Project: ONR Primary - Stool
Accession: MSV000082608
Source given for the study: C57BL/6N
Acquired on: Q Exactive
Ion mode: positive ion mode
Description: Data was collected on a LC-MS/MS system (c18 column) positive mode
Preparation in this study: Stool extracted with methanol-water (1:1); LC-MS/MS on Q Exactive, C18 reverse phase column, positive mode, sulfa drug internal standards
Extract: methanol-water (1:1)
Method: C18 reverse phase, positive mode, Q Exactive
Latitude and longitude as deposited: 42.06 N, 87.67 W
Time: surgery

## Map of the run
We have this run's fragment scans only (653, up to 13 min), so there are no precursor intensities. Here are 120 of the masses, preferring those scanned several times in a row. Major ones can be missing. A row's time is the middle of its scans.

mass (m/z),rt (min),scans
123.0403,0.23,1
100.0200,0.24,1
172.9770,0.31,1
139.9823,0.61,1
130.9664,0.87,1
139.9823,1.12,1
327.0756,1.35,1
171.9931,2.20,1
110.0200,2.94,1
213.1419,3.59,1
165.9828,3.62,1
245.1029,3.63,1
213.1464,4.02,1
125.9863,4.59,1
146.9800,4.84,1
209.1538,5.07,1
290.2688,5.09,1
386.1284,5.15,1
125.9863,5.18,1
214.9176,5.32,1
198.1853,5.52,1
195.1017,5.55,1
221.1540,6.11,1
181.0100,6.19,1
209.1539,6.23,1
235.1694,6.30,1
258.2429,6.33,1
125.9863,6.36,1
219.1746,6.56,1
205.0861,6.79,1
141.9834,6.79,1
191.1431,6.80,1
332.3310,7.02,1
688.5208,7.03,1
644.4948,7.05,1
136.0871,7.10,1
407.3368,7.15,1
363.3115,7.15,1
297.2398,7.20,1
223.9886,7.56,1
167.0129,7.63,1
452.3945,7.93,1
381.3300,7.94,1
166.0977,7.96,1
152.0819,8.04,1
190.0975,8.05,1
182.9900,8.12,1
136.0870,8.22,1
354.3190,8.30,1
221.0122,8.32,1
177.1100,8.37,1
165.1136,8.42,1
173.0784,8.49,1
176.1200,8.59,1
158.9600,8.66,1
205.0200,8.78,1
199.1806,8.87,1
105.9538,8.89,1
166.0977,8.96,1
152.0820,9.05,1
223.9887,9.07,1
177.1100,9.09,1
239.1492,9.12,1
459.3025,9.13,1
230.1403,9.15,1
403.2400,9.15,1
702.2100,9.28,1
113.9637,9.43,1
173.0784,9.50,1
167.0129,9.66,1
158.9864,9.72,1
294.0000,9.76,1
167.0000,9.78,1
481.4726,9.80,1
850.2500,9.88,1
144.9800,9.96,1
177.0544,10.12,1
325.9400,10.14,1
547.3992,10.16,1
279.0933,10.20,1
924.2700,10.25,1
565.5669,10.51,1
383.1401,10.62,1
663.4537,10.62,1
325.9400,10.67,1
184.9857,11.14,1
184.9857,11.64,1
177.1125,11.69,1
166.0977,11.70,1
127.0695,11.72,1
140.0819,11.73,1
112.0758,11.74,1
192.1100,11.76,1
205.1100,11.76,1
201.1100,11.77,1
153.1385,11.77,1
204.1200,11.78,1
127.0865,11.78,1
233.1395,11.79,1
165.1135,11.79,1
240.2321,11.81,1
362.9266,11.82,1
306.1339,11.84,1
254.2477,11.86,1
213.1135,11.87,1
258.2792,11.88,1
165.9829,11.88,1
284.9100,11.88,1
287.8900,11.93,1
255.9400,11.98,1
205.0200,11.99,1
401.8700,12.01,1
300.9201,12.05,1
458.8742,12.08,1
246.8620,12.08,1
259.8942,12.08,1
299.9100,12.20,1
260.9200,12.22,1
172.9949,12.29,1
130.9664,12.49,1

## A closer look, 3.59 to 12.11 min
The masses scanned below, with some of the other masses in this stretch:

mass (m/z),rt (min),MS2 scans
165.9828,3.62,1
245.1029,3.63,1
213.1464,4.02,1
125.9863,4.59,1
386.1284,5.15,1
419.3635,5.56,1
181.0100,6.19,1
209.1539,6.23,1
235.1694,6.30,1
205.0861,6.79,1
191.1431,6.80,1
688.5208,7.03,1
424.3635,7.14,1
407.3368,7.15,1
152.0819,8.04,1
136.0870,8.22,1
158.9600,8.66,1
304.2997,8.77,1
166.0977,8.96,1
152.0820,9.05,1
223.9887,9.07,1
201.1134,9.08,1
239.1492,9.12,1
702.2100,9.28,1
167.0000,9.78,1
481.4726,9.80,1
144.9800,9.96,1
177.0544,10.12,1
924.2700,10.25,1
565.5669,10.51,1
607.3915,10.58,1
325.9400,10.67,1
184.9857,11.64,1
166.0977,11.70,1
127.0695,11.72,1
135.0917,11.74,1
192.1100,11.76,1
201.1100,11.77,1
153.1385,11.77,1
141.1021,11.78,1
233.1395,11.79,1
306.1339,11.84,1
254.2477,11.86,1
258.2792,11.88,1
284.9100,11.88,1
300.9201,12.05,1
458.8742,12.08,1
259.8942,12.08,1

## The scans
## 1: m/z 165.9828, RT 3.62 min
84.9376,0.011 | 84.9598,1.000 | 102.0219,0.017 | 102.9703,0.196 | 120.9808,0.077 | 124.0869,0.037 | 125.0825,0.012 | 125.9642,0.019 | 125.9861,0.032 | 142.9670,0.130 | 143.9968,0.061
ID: Reads as inorganic or metal-containing ion.

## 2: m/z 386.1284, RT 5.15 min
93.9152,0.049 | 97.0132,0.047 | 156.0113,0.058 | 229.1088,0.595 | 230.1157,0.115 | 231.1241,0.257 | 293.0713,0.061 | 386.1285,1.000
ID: Fragments: 293.0713 C12H13N4O3S+, 231.1241 C12H15N4O+, 229.1088 C12H13N4O+. C18H20N5O3S+; most likely C18H19N5O3S as [M+H]+. No structure assigned. Class: Benzene and substituted derivatives.
Ranked candidates for C18H19N5O3S [M+H]+: 11% Nc1ccc(S(=O)(=O)Nc2nc3ccccc3nc2N2CCOCC2)cc1; 89% something else

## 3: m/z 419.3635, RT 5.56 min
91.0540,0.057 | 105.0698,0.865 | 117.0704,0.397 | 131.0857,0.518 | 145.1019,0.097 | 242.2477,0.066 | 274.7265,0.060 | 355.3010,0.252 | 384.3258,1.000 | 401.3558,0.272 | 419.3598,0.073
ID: C26H47N2O2+; most likely C26H46N2O2 as [M+H]+. No structure assigned.

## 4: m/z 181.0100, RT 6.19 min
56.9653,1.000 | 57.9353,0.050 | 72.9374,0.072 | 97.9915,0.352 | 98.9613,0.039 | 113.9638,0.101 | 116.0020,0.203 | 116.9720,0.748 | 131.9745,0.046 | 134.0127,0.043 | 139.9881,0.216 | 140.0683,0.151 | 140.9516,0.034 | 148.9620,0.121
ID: Reads as inorganic or metal-containing ion.

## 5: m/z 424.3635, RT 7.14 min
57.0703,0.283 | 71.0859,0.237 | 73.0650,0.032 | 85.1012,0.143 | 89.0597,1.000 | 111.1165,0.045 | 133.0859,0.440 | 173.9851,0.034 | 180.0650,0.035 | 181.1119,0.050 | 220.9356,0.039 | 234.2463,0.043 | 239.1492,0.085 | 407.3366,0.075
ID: [M+NH4]+ of C22H46O6; a weak lead is Laureth-5, CCCCCCCCCCCCOCCOCCOCCOCCOCCO or something close to it. Class: Organooxygen compounds.

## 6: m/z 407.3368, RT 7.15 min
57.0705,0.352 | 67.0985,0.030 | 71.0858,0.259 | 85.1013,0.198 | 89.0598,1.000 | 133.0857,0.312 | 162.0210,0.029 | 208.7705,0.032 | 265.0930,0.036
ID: Appears at about the same time as scan 5, and together they fit one molecule, C22H46O6, as [M+NH4]+ there and [M+H]+ here. Fragment formulas: 85.1013 C6H13+, 71.0858 C5H11+, 57.0705 C4H9+. Tentative: Laureth-5 (C22H46O6, [M+H]+), CCCCCCCCCCCCOCCOCCOCCOCCOCCO, or a close isomer. Branching and double-bond position are not determined by this spectrum. (Organic oxygen compounds > Organooxygen compounds)

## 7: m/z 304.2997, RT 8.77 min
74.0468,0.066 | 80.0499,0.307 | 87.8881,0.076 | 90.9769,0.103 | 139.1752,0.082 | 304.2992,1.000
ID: Composition C21H38N+; not identified further.

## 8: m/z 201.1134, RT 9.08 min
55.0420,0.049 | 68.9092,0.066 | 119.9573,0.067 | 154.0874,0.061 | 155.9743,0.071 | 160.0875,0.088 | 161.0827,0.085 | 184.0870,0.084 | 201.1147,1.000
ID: Fragment formulas: 184.0870 C11H10N3+, 161.0827 C8H9N4+, 160.0875 C9H10N3+. Composition C11H13N4+; not identified further.

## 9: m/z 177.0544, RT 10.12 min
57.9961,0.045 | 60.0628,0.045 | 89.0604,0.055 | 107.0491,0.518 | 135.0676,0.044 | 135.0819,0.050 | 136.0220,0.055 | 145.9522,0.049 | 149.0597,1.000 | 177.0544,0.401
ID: Fragments: 149.0597 C9H9O2+, 107.0491 C7H7O+. Composition C10H9O3+; not identified further.
Ranked candidates for C10H8O3 [M+H]+: 13% 5-acetyl-3H-1-benzofuran-2-one, CC(=O)c1ccc2c(c1)CC(=O)O2; 4% [4-(3-oxoprop-1-enyl)phenyl] formate, O=CC=Cc1ccc(OC=O)cc1; 83% something else

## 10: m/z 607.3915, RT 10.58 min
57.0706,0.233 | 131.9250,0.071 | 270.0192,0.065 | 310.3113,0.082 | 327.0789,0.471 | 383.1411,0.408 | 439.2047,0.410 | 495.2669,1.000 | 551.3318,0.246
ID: C38H56O4P+; most likely C38H55O4P as [M+H]+. No structure assigned. Class: Organic phosphoric acids and derivatives.
Ranked candidates for C38H55O4P [M+H]+: 15% CC(C)(C)c1ccc(OP(=O)(Oc2ccc(C(C)(C)C)cc2C(C)(C)C)Oc2ccc(C(C)(C)C)cc2C(C)(C)C)cc1 (in silico); 14% (2-tert-butylphenyl) bis(2,4-ditert-butylphenyl) phosphate, CC(C)(C)c1ccc(OP(=O)(Oc2ccccc2C(C)(C)C)Oc2ccc(C(C)(C)C)cc2C(C)(C)C)c(C(C)(C)C)c1; 71% something else

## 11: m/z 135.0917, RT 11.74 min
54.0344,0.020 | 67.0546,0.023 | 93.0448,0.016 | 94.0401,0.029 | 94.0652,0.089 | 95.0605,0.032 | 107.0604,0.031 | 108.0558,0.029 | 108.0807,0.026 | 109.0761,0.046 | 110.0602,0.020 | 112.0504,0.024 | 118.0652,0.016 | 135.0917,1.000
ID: Peaks explained: 109.0761 C6H9N2+, 108.0807 C7H10N+, 107.0604 C6H7N2+, 95.0605 C5H7N2+, 94.0652 C6H8N+, 67.0546 C5H7+. Composition C8H11N2+; not identified further.

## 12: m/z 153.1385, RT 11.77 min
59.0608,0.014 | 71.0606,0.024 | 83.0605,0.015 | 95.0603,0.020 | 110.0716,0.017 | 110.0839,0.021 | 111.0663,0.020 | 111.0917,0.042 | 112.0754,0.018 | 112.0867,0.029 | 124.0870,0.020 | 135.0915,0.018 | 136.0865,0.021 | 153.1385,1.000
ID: Composition C9H17N2+; not identified further.

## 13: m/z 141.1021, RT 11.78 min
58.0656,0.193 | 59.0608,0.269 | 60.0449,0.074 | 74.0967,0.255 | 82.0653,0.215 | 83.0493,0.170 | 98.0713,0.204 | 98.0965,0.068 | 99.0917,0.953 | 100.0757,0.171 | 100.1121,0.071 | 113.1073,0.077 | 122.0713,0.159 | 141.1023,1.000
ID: Assigned product ions: 99.0917 C5H11N2+, 74.0967 C4H12N+, 59.0608 C2H7N2+. Composition C7H13N2O+; not identified further.

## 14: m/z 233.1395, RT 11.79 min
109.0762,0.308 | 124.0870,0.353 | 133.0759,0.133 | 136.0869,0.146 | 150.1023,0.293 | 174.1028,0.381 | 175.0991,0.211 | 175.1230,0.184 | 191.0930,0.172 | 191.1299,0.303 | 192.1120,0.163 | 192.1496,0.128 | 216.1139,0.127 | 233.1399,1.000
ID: Assigned product ions: 174.1028 C10H12N3+, 124.0870 C6H10N3+. Ion formula probably C12H17N4O+.

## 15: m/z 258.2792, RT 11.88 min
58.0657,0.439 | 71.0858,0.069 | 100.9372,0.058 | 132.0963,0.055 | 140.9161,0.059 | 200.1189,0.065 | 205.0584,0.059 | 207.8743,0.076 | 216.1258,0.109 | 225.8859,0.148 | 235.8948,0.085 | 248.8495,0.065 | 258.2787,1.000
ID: Ion formula probably C16H36NO+.

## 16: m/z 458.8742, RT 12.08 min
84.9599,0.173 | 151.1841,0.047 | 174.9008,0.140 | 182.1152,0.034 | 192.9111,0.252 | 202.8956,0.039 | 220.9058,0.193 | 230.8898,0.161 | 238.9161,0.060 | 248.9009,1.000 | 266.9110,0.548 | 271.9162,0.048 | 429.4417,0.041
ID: Reads as inorganic or metal-containing ion.

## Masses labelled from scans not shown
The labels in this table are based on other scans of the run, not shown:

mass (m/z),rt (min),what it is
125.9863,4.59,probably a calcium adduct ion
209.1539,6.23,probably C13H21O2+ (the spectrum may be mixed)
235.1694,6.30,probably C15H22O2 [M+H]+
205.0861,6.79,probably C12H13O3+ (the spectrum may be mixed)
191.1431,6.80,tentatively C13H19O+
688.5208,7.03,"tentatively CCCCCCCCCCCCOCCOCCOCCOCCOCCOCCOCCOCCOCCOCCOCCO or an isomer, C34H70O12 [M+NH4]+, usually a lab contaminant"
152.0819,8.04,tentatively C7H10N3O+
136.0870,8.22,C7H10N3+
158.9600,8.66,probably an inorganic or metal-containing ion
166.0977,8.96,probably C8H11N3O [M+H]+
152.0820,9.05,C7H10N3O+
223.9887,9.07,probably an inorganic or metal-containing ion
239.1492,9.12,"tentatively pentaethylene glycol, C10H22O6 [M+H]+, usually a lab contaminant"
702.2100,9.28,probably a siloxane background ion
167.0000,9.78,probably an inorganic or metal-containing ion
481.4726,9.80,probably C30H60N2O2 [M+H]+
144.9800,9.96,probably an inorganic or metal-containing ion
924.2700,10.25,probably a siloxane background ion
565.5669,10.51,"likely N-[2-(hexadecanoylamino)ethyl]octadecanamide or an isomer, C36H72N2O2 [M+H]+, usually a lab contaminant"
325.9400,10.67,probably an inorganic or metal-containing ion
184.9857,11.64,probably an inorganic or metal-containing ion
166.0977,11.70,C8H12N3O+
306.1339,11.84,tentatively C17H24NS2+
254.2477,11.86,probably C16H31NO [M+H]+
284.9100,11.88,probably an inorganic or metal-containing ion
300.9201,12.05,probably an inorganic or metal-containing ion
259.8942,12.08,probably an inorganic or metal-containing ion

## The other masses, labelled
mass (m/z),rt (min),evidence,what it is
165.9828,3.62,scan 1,probably an inorganic or metal-containing ion
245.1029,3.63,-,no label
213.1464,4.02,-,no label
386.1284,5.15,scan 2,probably C18H19N5O3S [M+H]+
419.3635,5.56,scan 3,probably C26H46N2O2 [M+H]+
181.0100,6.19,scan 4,probably an inorganic or metal-containing ion
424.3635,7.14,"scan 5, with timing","probably [M+NH4]+ of the molecule that gives 407.3368 (tentatively Laureth-5 or an isomer), usually a lab contaminant"
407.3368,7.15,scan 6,"tentatively Laureth-5 or an isomer, C22H46O6 [M+H]+, usually a lab contaminant"
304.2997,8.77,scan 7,probably C21H38N+
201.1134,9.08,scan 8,C11H13N4+
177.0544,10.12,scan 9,C10H9O3+
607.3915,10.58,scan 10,probably C38H55O4P [M+H]+
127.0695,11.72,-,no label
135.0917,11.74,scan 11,C8H11N2+
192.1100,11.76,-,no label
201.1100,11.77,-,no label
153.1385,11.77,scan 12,C9H17N2+
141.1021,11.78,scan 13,C7H13N2O+
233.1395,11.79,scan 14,tentatively C12H17N4O+
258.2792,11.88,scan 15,tentatively C16H36NO+
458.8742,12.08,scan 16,probably an inorganic or metal-containing ion

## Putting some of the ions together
- At 7.15 min, 2 masses probably come from one molecule, tentatively Laureth-5 or an isomer (C22H46O6), usually a lab contaminant: 407.3368 [M+H]+ and 424.3635 [M+NH4]+.